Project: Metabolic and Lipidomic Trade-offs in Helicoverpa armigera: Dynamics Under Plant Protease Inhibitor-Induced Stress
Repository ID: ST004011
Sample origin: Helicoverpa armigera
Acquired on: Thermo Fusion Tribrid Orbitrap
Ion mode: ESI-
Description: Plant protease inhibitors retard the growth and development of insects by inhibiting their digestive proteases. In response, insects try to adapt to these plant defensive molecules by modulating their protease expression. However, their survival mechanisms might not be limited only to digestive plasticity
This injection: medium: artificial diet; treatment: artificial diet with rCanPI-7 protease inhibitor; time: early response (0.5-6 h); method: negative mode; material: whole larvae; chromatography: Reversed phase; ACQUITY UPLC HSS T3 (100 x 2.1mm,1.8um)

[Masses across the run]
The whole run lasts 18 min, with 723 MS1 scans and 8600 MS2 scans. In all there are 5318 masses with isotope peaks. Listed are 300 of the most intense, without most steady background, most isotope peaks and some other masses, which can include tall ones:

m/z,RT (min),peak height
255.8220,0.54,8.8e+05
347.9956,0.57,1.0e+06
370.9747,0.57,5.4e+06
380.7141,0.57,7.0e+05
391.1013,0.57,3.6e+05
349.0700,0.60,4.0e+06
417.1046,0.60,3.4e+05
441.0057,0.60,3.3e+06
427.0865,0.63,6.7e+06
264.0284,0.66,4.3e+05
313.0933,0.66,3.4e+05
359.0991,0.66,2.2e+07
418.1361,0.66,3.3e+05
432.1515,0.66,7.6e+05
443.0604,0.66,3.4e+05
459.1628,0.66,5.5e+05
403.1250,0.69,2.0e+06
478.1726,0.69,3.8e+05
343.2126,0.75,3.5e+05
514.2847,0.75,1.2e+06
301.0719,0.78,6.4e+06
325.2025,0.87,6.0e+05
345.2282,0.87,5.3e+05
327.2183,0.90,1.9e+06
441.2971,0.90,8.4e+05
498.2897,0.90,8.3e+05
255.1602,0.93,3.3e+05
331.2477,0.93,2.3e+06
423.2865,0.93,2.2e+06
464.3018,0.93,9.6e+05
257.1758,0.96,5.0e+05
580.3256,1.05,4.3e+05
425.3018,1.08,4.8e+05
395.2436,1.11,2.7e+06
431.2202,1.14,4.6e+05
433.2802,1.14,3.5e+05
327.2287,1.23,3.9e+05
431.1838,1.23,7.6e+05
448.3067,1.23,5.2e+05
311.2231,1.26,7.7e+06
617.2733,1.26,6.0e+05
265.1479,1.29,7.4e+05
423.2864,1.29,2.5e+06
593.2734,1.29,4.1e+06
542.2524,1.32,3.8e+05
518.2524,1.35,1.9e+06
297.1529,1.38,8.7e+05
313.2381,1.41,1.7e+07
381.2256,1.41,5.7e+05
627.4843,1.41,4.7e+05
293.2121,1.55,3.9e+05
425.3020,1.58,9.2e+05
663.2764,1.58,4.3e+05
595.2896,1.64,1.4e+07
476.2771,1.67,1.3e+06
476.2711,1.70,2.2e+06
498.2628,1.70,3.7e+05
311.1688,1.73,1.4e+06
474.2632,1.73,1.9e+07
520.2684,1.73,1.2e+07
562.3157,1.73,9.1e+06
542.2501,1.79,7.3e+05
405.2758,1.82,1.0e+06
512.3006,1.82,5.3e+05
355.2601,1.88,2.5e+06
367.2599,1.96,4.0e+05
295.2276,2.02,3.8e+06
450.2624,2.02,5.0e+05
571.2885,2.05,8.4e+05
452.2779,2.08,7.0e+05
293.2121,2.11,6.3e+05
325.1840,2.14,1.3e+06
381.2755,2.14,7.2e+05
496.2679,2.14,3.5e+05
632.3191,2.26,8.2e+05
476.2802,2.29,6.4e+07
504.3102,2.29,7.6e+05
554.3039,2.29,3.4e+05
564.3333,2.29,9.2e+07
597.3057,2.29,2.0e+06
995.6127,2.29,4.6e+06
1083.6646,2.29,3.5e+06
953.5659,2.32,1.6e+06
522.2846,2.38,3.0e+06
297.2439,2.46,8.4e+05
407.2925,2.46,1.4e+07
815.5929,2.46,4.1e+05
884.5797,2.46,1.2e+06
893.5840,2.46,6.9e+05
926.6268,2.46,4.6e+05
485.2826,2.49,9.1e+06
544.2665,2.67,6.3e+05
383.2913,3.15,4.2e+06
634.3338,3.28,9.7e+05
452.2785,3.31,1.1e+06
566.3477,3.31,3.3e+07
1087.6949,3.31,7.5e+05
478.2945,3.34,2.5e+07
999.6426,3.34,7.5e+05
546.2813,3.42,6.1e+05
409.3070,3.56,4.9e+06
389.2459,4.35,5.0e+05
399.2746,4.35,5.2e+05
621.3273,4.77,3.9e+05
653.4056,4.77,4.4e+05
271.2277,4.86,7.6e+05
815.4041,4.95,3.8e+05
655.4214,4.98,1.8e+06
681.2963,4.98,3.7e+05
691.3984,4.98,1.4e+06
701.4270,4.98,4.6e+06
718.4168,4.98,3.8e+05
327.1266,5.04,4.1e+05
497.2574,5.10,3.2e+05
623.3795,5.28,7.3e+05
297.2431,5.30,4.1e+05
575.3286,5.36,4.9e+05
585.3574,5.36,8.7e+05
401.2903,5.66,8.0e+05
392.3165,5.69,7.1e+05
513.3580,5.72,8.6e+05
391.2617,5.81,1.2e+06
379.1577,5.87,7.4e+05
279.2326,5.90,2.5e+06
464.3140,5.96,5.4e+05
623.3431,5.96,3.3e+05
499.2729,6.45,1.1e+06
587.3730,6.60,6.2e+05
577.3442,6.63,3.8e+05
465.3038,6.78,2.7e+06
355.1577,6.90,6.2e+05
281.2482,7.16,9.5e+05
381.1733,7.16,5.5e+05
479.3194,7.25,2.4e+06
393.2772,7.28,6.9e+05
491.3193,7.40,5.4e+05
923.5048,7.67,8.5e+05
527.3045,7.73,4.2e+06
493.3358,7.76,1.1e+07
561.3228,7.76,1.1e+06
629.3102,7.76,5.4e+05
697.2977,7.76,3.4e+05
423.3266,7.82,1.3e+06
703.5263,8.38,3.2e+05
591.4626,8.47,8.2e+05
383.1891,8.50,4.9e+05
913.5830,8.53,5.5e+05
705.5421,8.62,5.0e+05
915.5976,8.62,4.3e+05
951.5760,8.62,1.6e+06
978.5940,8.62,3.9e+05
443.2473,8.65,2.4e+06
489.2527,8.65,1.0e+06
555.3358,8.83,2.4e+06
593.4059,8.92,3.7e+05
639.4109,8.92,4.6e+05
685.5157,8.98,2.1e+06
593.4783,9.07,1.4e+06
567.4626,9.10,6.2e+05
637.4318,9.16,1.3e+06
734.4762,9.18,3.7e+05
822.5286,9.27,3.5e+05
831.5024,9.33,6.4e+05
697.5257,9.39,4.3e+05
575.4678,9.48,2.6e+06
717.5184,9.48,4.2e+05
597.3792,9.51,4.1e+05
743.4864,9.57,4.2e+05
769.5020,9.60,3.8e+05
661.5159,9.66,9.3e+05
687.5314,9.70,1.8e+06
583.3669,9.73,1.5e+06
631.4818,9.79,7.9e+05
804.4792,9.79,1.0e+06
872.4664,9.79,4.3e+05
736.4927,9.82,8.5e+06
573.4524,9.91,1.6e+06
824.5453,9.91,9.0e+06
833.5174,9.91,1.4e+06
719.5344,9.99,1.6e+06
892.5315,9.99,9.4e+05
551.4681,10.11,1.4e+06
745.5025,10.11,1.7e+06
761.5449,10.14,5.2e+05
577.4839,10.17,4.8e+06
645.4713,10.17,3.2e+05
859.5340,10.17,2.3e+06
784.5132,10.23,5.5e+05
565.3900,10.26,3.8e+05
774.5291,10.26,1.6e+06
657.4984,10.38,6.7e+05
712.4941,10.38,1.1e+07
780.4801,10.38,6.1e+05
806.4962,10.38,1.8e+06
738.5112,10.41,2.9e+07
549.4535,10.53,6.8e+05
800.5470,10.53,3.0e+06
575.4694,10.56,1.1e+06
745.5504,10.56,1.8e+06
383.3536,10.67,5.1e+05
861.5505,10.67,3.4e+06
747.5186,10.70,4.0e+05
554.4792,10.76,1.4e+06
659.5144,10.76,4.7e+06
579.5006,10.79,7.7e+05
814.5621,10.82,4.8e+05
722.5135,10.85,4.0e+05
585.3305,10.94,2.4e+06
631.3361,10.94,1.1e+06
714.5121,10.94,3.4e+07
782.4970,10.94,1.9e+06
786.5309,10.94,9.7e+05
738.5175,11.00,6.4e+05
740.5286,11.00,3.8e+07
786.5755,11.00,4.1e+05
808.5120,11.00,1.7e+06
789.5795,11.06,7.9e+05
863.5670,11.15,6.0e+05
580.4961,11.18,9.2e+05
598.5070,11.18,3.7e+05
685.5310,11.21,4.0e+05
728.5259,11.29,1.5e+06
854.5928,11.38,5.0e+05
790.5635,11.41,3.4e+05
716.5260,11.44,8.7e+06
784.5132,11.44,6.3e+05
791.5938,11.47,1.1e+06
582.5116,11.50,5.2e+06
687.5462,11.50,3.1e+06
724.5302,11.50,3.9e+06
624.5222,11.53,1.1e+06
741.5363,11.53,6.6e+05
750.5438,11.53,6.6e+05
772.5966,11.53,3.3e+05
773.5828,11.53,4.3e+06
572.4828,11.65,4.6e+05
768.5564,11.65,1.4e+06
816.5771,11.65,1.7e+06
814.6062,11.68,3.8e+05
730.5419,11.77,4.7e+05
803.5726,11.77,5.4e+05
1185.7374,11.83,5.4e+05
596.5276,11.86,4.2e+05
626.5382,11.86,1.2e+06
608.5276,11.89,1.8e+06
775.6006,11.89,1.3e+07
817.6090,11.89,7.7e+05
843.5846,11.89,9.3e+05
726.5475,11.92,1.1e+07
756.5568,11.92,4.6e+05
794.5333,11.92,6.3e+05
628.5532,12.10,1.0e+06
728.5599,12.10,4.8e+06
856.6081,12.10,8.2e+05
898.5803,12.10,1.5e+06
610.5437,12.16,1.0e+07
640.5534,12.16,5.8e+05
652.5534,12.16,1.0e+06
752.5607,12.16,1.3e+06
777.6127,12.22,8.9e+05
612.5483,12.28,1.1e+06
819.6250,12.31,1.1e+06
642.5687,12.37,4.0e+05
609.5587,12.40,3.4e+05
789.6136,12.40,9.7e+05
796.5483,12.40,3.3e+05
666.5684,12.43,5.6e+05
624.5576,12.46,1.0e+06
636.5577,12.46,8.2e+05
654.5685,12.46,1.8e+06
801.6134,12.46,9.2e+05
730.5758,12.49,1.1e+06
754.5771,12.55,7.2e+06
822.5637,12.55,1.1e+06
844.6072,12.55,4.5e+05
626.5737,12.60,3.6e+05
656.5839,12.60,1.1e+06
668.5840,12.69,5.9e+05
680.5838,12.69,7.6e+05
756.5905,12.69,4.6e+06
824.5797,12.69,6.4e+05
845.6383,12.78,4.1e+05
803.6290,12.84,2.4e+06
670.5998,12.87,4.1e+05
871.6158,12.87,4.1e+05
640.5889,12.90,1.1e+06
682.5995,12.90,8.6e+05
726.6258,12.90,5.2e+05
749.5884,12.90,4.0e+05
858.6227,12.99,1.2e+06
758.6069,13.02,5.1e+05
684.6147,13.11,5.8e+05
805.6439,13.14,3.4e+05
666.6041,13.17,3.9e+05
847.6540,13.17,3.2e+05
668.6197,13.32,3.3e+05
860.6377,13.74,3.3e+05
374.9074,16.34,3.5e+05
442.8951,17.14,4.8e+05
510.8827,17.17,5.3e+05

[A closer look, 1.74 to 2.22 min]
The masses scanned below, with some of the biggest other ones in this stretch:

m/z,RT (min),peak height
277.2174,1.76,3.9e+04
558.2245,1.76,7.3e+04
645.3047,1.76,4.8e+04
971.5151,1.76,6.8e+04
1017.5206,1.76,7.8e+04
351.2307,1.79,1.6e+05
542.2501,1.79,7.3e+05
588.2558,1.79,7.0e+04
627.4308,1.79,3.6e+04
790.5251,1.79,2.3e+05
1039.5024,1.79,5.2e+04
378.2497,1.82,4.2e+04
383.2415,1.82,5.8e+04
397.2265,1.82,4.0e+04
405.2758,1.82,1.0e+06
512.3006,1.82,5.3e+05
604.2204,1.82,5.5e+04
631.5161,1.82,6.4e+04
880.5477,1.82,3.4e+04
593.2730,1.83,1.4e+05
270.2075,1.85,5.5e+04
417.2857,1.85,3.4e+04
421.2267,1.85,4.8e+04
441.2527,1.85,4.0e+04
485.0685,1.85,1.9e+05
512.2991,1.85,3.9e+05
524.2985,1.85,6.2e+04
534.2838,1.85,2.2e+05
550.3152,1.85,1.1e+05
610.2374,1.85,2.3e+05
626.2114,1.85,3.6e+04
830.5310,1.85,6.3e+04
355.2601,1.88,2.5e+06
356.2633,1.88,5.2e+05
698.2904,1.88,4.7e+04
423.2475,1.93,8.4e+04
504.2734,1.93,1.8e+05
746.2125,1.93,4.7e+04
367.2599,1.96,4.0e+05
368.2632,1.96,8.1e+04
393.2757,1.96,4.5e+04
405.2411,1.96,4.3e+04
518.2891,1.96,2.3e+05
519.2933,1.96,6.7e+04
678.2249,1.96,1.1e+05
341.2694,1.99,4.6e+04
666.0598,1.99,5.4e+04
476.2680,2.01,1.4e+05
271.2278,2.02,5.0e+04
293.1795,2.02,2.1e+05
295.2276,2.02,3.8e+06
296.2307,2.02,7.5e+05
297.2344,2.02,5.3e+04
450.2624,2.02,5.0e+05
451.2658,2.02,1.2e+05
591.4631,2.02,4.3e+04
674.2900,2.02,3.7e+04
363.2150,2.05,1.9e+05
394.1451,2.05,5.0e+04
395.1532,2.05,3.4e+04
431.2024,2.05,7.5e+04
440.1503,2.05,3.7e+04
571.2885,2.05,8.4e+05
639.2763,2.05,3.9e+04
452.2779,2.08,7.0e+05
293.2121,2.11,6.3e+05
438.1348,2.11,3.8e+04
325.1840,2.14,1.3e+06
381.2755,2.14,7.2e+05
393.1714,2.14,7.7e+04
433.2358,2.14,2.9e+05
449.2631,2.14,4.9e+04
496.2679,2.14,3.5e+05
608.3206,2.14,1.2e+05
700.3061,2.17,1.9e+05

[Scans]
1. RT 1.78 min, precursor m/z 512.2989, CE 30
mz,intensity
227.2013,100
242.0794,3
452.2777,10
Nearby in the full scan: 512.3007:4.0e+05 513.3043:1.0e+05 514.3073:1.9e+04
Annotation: Tentatively the lipid LPC 14:0 (C22H46NO7P, [M+HCOO]-).
Peaks:
m/z 227.2013 C14H27O2-
m/z 452.2777 C21H43NO7P- loss of C2H4O2

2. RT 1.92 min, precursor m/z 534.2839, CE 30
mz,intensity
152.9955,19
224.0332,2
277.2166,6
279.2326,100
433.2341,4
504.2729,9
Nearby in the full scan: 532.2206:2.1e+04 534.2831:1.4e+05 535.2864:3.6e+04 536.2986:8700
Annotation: Elutes with scan 1, and the two masses fit one molecule, C22H46NO7P, as [M+HCOO]- there and [M-H+HCOONa]- here. So this ion is probably C23H46NNaO9P-.
Peaks:
m/z 277.2166 C18H29O2-
m/z 279.2326 C18H31O2-
m/z 504.2729 C22H44NNaO8P- loss of CH2O

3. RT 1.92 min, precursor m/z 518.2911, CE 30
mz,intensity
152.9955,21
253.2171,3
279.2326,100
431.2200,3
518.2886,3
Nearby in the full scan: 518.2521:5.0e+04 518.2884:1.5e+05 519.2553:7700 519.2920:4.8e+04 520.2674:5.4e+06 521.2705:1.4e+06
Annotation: Likely formula C25H46NO8P ([M-H]-, ion C25H45NO8P-). Likely class: Glycerophospholipids.
Structure candidates for C25H46NO8P [M-H]-, most likely first:
CCCCCC=CCC=CCCCCCCCC(=O)OCC(O)COP(=O)(O)OCCNC(C)=O (0.42)
CCCCCC=CCC=CCCCCCCCC(=O)OC(CO)COP(=O)(O)OCCNC(C)=O (in silico) (0.04)
something else (0.54)
Peaks:
m/z 152.9955 C3H6O5P-
m/z 279.2326 C18H31O2-
m/z 518.2886 C25H45NO8P- precursor

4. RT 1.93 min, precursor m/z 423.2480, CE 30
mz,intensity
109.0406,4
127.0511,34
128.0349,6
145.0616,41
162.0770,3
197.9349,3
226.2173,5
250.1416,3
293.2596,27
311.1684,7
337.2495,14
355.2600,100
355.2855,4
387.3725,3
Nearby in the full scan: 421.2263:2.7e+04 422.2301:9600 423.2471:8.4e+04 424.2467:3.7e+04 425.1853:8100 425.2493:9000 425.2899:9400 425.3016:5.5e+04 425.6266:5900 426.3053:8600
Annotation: Likely Gln-C14:0, CCCCCCCCCCCCCC(=O)NC(CCC(N)=O)C(=O)O or a close isomer (C19H36N2O4, [M-H+HCOONa]-). Likely class: Carboxylic acids and derivatives. Another ion of the same compound would help confirm this.
Peaks:
m/z 127.0511 C5H7N2O2-
m/z 128.0349 C5H6NO3-
m/z 145.0616 C5H9N2O3-
m/z 226.2173 C14H28NO-
m/z 293.2596 C18H33N2O-
m/z 337.2495 C19H33N2O3- loss of CH3NaO3
m/z 355.2600 C19H35N2O4- loss of CHNaO2

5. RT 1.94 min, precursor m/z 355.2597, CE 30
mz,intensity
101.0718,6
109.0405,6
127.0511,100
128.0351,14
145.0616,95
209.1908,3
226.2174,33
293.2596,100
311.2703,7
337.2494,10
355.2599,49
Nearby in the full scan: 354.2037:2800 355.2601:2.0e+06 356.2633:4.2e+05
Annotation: Elutes with scan 4, and the two masses fit one molecule, C19H36N2O4, as [M-H+HCOONa]- there and [M-H]- here. That would make the ion C19H35N2O4-.
Peaks:
m/z 101.0718 C4H9N2O-
m/z 109.0405 C5H5N2O-
m/z 127.0511 C5H7N2O2-
m/z 128.0351 C5H6NO3-
m/z 145.0616 C5H9N2O3-
m/z 226.2174 C14H28NO-
m/z 293.2596 C18H33N2O- loss of CH2O3
m/z 311.2703 C18H35N2O2- loss of CO2
m/z 337.2494 C19H33N2O3- loss of H2O
m/z 355.2599 C19H35N2O4- precursor

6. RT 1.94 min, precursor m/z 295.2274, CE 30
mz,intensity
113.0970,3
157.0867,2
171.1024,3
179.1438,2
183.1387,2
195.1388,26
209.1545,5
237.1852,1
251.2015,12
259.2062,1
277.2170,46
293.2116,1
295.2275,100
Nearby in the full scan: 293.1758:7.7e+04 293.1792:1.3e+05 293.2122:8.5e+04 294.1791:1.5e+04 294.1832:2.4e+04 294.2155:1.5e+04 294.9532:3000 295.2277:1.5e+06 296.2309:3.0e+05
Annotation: Composition C18H31O3-; not identified further.
Peaks:
m/z 113.0970 C7H13O-
m/z 171.1024 C9H15O3-
m/z 179.1438 C12H19O-
m/z 183.1387 C11H19O2-
m/z 195.1388 C12H19O2-
m/z 209.1545 C13H21O2- loss of C5H10O
m/z 251.2015 C16H27O2- loss of C2H4O
m/z 277.2170 C18H29O2- loss of H2O
m/z 295.2275 C18H31O3- precursor

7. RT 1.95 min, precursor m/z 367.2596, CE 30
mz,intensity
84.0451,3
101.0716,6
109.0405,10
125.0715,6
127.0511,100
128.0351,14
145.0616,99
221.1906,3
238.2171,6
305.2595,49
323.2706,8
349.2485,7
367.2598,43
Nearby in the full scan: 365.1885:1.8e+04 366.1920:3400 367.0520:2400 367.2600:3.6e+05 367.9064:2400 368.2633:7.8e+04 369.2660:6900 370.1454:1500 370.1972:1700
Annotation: Tentatively the lipid FA 15:1 amide of glutamine (C20H36N2O4, [M-H]-).
Peaks:
m/z 101.0716 C4H9N2O-
m/z 109.0405 C5H5N2O-
m/z 125.0715 C6H9N2O-
m/z 127.0511 C5H7N2O2-
m/z 128.0351 C5H6NO3-
m/z 145.0616 C5H9N2O3-
m/z 238.2171 C15H28NO-
m/z 305.2595 C19H33N2O- loss of CH2O3
m/z 323.2706 C19H35N2O2- loss of CO2
m/z 349.2485 C20H33N2O3- loss of H2O
m/z 367.2598 C20H35N2O4- precursor

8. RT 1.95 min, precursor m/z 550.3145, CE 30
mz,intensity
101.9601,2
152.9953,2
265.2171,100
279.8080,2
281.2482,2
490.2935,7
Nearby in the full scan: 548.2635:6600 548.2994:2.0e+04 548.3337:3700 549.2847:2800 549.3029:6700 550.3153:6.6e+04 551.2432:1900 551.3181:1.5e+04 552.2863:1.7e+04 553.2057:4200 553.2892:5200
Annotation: LPC 17:2, C25H48NO7P, [M+HCOO]-; lysophosphatidylcholine by its class-specific fragments.
Peaks:
m/z 265.2171 C17H29O2-
m/z 490.2935 C24H45NO7P- loss of C2H4O2

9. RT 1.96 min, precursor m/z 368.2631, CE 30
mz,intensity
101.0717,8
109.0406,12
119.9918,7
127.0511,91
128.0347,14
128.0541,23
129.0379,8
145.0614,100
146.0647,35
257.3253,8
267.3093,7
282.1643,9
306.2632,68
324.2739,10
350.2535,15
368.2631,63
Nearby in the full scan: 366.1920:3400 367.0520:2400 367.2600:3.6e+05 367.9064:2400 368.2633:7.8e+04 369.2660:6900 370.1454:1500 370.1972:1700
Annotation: Tentatively the lipid FA 15:1 amide of glutamine (C20H36N2O4, [M-H]-). What was isolated is the M+1 isotope of that ion.

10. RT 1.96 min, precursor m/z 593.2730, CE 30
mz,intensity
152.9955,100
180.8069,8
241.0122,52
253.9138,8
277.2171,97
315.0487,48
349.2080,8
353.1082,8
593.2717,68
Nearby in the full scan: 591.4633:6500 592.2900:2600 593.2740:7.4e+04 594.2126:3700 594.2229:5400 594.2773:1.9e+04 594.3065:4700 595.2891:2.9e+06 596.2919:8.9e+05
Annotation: Level 3: LPI 18:3 | C27H47O12P | [M-H]-.
Peaks:
m/z 152.9955 C3H6O5P-
m/z 241.0122 C6H10O8P-
m/z 277.2171 C18H29O2-
m/z 315.0487 C9H16O10P-
m/z 593.2717 C27H46O12P- precursor

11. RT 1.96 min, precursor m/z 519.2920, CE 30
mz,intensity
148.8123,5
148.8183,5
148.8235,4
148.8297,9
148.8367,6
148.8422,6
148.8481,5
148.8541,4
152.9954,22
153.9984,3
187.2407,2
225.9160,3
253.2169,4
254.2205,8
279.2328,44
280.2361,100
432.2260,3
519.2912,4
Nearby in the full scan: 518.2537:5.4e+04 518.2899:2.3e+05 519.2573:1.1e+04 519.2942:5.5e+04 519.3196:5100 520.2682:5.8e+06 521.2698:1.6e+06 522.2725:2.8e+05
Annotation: Composition C25H45NO8P-; not identified further. What was isolated is the M+1 isotope of that ion.

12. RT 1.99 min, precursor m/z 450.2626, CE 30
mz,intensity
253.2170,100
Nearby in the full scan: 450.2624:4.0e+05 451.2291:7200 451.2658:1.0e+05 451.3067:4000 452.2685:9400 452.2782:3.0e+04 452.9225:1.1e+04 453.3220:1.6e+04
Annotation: Tentatively the lipid LPE 16:1 (C21H42NO7P, [M-H]-).
Peaks:
m/z 253.2170 C16H29O2-

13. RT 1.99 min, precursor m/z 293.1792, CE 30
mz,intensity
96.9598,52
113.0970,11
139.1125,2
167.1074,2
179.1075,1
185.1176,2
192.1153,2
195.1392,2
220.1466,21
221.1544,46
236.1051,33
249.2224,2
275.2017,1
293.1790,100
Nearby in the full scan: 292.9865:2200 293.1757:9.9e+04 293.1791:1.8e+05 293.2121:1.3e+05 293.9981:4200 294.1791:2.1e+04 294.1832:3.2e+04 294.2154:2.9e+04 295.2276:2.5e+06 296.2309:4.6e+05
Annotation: Putatively Myristyl sulfate (C14H30O4S, [M-H]-): CCCCCCCCCCCCCCOS(=O)(=O)O Chain, branch and double-bond positions are not determined.
Peaks:
m/z 96.9598 HO4S-
m/z 221.1544 C14H21O2-
m/z 293.1790 C14H29O4S- precursor

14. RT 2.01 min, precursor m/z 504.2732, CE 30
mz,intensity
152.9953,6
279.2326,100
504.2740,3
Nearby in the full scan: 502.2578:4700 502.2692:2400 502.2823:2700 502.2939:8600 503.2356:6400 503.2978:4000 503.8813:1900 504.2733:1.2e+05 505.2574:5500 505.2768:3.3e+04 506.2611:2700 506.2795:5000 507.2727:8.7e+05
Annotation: Likely formula C24H44NO8P ([M-H]-, ion C24H43NO8P-). Likely class: Glycerophospholipids.
Structure candidates for C24H44NO8P [M-H]-, most likely first:
CCCCCC=CCC=CCCCCCCCC(=O)OCC(O)COP(=O)(O)OCCNC=O (in silico) (0.18)
CCCCC=CCC=CCCCCCCCC(=O)NCCOP(=O)(O)OCC(O)COC(C)=O (0.06)
something else (0.76)
Peaks:
m/z 152.9953 C3H6O5P-
m/z 279.2326 C18H31O2-
m/z 504.2740 C24H43NO8P- precursor

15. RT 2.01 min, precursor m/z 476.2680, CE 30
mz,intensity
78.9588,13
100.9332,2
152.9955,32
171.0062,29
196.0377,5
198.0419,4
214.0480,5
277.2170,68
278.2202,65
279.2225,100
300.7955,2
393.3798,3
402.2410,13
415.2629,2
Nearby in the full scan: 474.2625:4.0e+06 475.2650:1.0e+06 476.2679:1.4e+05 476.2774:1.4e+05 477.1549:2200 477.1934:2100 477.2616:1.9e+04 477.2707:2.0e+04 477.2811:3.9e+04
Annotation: Composition C23H41NO7P-; not identified further. What was isolated is the M+2 isotope of that ion.

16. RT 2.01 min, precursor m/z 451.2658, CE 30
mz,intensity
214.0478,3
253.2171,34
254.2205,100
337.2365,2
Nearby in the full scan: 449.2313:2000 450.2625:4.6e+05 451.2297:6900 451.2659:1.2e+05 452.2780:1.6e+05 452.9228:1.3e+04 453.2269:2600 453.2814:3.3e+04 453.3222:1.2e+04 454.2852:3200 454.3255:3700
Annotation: Composition C21H41NO7P-; not identified further. What was isolated is the M+1 isotope of that ion.

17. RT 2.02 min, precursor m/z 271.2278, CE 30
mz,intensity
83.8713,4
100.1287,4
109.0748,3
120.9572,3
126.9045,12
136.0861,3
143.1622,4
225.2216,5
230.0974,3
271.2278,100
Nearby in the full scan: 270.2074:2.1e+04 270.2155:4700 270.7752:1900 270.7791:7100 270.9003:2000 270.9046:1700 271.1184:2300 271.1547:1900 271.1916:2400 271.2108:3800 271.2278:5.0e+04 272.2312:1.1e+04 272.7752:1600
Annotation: Tentative composition C16H31O3-.

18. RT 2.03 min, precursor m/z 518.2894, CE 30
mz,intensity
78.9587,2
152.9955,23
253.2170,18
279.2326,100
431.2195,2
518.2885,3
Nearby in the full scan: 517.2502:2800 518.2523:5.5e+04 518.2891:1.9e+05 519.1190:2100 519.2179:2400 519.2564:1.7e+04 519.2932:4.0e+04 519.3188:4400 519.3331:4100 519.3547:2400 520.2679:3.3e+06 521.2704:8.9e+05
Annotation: Likely the lipid PE 20:2 (C25H46NO8P, [M-H]-).
Peaks:
m/z 152.9955 C3H6O5P-
m/z 253.2170 C16H29O2-
m/z 279.2326 C18H31O2-
m/z 518.2885 C25H45NO8P- precursor

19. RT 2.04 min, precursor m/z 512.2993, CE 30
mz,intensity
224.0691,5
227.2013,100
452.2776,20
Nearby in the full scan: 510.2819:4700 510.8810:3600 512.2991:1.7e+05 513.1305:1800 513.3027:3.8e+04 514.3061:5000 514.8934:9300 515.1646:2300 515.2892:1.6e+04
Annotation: Lipid: LPC 14:0 (C22H46NO7P, [M+HCOO]-).
Peaks:
m/z 224.0691 C7H15NO5P-
m/z 227.2013 C14H27O2-
m/z 452.2776 C21H43NO7P- loss of C2H4O2

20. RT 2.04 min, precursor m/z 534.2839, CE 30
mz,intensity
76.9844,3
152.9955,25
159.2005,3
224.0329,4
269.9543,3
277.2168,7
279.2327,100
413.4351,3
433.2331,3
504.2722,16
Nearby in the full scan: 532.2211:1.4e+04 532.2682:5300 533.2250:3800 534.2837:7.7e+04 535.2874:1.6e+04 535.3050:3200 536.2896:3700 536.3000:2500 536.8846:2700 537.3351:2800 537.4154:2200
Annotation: This mass peaks at the same time as that of scan 1, and the two masses fit one molecule, C22H46NO7P, as [M+HCOO]- there and [M-H+HCOONa]- here. The ion is then C23H46NNaO9P-.
Peaks:
m/z 277.2168 C18H29O2-
m/z 279.2327 C18H31O2-
m/z 504.2722 C22H44NNaO8P- loss of CH2O

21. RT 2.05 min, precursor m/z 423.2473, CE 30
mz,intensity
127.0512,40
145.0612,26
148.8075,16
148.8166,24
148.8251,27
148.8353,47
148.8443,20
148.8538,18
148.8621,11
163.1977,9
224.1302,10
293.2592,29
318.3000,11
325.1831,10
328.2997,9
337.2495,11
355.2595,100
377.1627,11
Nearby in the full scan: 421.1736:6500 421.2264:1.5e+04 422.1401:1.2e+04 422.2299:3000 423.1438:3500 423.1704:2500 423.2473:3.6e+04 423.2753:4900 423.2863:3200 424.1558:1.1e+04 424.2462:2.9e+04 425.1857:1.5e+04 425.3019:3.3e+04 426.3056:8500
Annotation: Likely Gln-C14:0, CCCCCCCCCCCCCC(=O)NC(CCC(N)=O)C(=O)O or a close isomer (C19H36N2O4, [M-H+HCOONa]-). Another ion of the same compound would help confirm this.
Peaks:
m/z 127.0512 C5H7N2O2-
m/z 145.0612 C5H9N2O3-
m/z 224.1302 C12H18NO3-
m/z 293.2592 C18H33N2O-
m/z 337.2495 C19H33N2O3- loss of CH3NaO3

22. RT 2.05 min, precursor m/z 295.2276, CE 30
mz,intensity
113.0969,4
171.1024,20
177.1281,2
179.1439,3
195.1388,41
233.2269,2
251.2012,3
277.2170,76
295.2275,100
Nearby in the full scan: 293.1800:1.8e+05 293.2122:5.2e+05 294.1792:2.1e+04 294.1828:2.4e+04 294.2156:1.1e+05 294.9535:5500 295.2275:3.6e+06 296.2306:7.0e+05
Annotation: Composition C18H31O3-; not identified further.
Peaks:
m/z 113.0969 C7H13O-
m/z 171.1024 C9H15O3-
m/z 195.1388 C12H19O2-
m/z 277.2170 C18H29O2- loss of H2O
m/z 295.2275 C18H31O3- precursor

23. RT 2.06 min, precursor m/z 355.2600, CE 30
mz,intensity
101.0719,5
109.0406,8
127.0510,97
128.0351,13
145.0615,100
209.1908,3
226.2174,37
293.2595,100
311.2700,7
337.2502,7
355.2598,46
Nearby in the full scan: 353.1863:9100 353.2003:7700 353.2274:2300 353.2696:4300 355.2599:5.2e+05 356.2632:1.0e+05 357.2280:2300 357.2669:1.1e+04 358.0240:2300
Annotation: Elutes with scan 4, and together they fit one molecule, C19H36N2O4, as [M-H+HCOONa]- there and [M-H]- here. The ion is then C19H35N2O4-.
Peaks:
m/z 101.0719 C4H9N2O-
m/z 109.0406 C5H5N2O-
m/z 127.0510 C5H7N2O2-
m/z 128.0351 C5H6NO3-
m/z 145.0615 C5H9N2O3-
m/z 226.2174 C14H28NO-
m/z 293.2595 C18H33N2O- loss of CH2O3
m/z 311.2700 C18H35N2O2- loss of CO2
m/z 337.2502 C19H33N2O3- loss of H2O
m/z 355.2598 C19H35N2O4- precursor

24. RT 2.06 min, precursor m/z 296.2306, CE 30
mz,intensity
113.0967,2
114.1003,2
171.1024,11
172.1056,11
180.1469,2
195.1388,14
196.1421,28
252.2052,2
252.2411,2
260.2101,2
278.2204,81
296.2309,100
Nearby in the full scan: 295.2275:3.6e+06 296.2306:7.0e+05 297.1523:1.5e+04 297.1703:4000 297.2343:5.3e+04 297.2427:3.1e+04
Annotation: Tentative composition C18H31O3-. What was isolated is the M+1 isotope of that ion.

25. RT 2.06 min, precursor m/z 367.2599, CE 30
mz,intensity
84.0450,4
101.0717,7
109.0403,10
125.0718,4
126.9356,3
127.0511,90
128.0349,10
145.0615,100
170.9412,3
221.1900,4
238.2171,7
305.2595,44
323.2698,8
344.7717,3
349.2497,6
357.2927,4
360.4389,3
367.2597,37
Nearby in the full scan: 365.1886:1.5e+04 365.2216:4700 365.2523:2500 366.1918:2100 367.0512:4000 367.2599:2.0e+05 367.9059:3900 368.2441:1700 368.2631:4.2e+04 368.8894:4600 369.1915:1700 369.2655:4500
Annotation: Tentatively the lipid FA 15:1 amide of glutamine (C20H36N2O4, [M-H]-).
Peaks:
m/z 84.0450 C4H6NO-
m/z 101.0717 C4H9N2O-
m/z 109.0403 C5H5N2O-
m/z 125.0718 C6H9N2O-
m/z 127.0511 C5H7N2O2-
m/z 128.0349 C5H6NO3-
m/z 145.0615 C5H9N2O3-
m/z 221.1900 C15H25O-
m/z 238.2171 C15H28NO-
m/z 305.2595 C19H33N2O- loss of CH2O3
m/z 323.2698 C19H35N2O2- loss of CO2
m/z 349.2497 C20H33N2O3- loss of H2O
m/z 367.2597 C20H35N2O4- precursor

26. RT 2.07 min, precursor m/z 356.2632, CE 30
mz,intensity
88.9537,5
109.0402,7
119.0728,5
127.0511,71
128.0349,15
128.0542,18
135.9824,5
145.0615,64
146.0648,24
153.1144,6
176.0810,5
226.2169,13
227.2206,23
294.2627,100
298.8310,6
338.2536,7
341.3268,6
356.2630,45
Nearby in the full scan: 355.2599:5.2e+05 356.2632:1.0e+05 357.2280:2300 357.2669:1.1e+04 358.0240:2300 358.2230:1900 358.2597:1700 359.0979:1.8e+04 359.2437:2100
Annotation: Composition C19H35N2O4-; not identified further. What was isolated is the M+1 isotope of that ion.

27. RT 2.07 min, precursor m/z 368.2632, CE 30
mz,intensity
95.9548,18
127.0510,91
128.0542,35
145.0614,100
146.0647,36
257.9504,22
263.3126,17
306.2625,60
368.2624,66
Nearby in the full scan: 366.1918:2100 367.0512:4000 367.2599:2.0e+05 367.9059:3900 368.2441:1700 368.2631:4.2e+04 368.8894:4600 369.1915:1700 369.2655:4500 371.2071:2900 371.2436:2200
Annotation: Tentatively the lipid FA 15:1 amide of glutamine (C20H36N2O4, [M-H]-). What was isolated is the M+1 isotope of that ion.

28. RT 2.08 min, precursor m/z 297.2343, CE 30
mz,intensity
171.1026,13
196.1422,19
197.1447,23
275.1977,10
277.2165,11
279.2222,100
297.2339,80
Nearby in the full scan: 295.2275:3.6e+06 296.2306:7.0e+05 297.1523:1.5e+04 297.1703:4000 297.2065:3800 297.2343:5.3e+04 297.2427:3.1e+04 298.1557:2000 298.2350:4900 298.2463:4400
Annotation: Tentative composition C18H31O3-. What was isolated is the M+2 isotope of that ion. The spectrum may be mixed.

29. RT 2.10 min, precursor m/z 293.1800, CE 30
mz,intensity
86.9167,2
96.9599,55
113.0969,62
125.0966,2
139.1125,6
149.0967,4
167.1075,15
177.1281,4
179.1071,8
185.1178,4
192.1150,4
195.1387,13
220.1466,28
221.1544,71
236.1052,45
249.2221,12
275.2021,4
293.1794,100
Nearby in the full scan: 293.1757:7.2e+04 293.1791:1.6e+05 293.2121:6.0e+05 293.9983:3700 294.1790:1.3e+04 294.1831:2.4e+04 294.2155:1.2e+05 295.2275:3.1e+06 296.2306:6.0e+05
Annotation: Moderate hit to Myristyl sulfate, CCCCCCCCCCCCCCOS(=O)(=O)O; C14H30O4S as [M-H]-. The formula is firmer than the structure. Branching and double-bond position are not determined by this spectrum. Compound class: Organic acids and derivatives / Organic sulfuric acids and derivatives.
Peaks:
m/z 96.9599 HO4S-
m/z 221.1544 C14H21O2-
m/z 293.1794 C14H29O4S- precursor

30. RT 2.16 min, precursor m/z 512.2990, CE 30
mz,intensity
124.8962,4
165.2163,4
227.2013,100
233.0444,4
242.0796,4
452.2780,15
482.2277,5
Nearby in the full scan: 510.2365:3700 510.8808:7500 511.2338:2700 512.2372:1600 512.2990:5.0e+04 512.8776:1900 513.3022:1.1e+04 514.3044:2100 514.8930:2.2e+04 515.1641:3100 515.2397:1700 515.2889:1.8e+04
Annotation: [M+HCOO]- of LPC 14:0, C22H46NO7P (rule-based lipid annotation).
Peaks:
m/z 227.2013 C14H27O2-
m/z 242.0796 C7H17NO6P-
m/z 452.2780 C21H43NO7P- loss of C2H4O2

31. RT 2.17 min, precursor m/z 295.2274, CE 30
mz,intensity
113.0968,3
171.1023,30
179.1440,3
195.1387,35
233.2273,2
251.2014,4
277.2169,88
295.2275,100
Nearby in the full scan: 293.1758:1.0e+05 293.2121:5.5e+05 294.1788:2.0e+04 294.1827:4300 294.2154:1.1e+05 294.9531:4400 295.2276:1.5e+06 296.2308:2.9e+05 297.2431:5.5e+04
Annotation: Composition C18H31O3-; not identified further. Likely class: Fatty Acyls.
Peaks:
m/z 171.1023 C9H15O3-
m/z 195.1387 C12H19O2-
m/z 251.2014 C16H27O2- loss of C2H4O
m/z 277.2169 C18H29O2- loss of H2O
m/z 295.2275 C18H31O3- precursor

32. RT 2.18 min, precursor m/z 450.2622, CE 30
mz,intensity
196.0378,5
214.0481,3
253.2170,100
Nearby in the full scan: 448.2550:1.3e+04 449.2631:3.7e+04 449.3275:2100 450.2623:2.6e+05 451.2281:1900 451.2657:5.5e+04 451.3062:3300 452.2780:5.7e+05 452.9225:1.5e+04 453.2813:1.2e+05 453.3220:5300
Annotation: lysophosphatidylethanolamine; LPE 16:1; C21H42NO7P; [M-H]-.
Peaks:
m/z 196.0378 C5H11NO5P-
m/z 253.2170 C16H29O2-

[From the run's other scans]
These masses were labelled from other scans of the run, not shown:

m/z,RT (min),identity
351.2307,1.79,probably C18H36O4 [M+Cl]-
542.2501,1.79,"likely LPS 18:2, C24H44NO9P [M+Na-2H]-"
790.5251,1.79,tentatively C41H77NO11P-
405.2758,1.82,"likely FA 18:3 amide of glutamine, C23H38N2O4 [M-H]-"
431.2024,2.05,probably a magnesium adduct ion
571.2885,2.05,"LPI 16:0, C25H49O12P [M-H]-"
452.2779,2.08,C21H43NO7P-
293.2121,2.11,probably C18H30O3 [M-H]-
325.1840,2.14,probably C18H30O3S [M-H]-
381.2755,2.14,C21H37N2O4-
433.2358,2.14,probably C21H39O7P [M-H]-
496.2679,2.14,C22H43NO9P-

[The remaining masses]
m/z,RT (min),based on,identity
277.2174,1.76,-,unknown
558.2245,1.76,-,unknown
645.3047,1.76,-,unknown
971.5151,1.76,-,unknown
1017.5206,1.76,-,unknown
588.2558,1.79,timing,probably [M-H+HCOONa]- of the molecule that gives 542.2501 (likely LPS 18:2)
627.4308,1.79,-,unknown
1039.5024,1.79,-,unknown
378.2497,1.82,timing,probably [M+NO3]- of the molecule that gives 351.2307 (C18H36O4)
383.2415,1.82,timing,probably [M-H+HCOONa]- of the molecule that gives 351.2307 (C18H36O4)
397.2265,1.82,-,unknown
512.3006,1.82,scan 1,"tentatively LPC 14:0, C22H46NO7P [M+HCOO]-"
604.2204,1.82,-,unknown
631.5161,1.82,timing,probably [2M-H]- of the molecule that gives 351.2307 (C18H36O4)
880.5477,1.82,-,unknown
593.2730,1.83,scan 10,"LPI 18:3, C27H47O12P [M-H]-"
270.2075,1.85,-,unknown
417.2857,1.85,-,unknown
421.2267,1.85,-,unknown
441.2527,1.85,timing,probably [M+Cl]- of the molecule that gives 405.2758 (likely FA 18:3 amide of glutamine)
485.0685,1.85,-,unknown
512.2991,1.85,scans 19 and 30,"LPC 14:0, C22H46NO7P [M+HCOO]-"
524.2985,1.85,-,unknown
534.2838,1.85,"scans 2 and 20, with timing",probably [M-H+HCOONa]- of the molecule that gives 512.3006 (tentatively LPC 14:0)
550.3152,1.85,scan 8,"LPC 17:2, C25H48NO7P [M+HCOO]-"
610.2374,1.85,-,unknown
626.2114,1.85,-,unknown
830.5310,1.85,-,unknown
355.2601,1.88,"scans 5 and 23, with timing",probably [M-H]- of the molecule that gives 423.2475 (likely Gln-C14:0 or an isomer)
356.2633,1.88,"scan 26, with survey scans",probably an isotope peak of 355.2601
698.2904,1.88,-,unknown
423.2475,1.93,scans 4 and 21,"likely Gln-C14:0 or an isomer, C19H36N2O4 [M-H+HCOONa]-"
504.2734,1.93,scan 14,probably C24H44NO8P [M-H]-
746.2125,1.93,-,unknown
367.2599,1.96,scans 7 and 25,"tentatively FA 15:1 amide of glutamine, C20H36N2O4 [M-H]-"
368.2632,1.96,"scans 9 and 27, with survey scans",probably an isotope peak of 367.2599
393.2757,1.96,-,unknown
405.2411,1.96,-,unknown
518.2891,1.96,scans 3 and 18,"likely PE 20:2, C25H46NO8P [M-H]-"
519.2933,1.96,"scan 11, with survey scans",probably an isotope peak of 518.2891
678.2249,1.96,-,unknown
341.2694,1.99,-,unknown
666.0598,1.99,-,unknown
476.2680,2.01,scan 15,perhaps an isotope peak of C23H41NO7P-
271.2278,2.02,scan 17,tentatively C16H31O3-
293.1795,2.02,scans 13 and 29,"putatively Myristyl sulfate or an isomer, C14H30O4S [M-H]-, usually a lab contaminant"
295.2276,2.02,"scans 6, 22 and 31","C18H31O3-, which with 363.2150 and 591.4631 fits [M-H]- of C18H32O3"
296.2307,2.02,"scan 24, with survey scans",probably an isotope peak of 295.2276
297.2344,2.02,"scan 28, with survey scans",probably an isotope peak of 295.2276
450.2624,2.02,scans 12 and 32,"LPE 16:1, C21H42NO7P [M-H]-"
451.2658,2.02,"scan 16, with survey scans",probably an isotope peak of 450.2624
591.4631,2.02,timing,probably [2M-H]- of the molecule that gives 295.2276 (C18H32O3)
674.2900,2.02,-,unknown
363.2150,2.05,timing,probably [M-H+HCOONa]- of the molecule that gives 295.2276 (C18H32O3)
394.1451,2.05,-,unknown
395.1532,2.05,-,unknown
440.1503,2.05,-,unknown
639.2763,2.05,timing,probably [M-H+HCOONa]- of the molecule that gives 571.2885 (LPI 16:0)
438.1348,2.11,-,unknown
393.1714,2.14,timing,probably [M-H+HCOONa]- of the molecule that gives 325.1840 (C18H30O3S)
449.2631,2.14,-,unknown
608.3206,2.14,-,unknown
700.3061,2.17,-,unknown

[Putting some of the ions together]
- At 1.79 min, 2 masses probably come from one molecule, likely LPS 18:2 (C24H44NO9P): 542.2501 [M+Na-2H]- and 588.2558 [M-H+HCOONa]-.
- At 1.79 min, 4 masses probably come from one molecule, C18H36O4: 351.2307 [M+Cl]-, 378.2497 [M+NO3]-, 383.2415 [M-H+HCOONa]- and 631.5161 [2M-H]-.
- At 1.82 min, 2 masses probably come from one molecule, likely FA 18:3 amide of glutamine (C23H38N2O4): 405.2758 [M-H]- and 441.2527 [M+Cl]-.
- At 1.82 min, 2 masses probably come from one molecule, tentatively LPC 14:0 (C22H46NO7P): 512.3006 [M+HCOO]- and 534.2838 [M-H+HCOONa]-.
- At 1.93 min, 2 masses probably come from one molecule, likely Gln-C14:0 or an isomer (C19H36N2O4): 423.2475 [M-H+HCOONa]- and 355.2601 [M-H]-.
- At 2.02 min, 3 masses probably come from one molecule, C18H32O3: 295.2276 [M-H]-, 363.2150 [M-H+HCOONa]- and 591.4631 [2M-H]-.
- At 2.05 min, 2 masses probably come from one molecule, LPI 16:0 (C25H49O12P): 571.2885 [M-H]- and 639.2763 [M-H+HCOONa]-.
- At 2.14 min, 2 masses probably come from one molecule, C18H30O3S: 325.1840 [M-H]- and 393.1714 [M-H+HCOONa]-.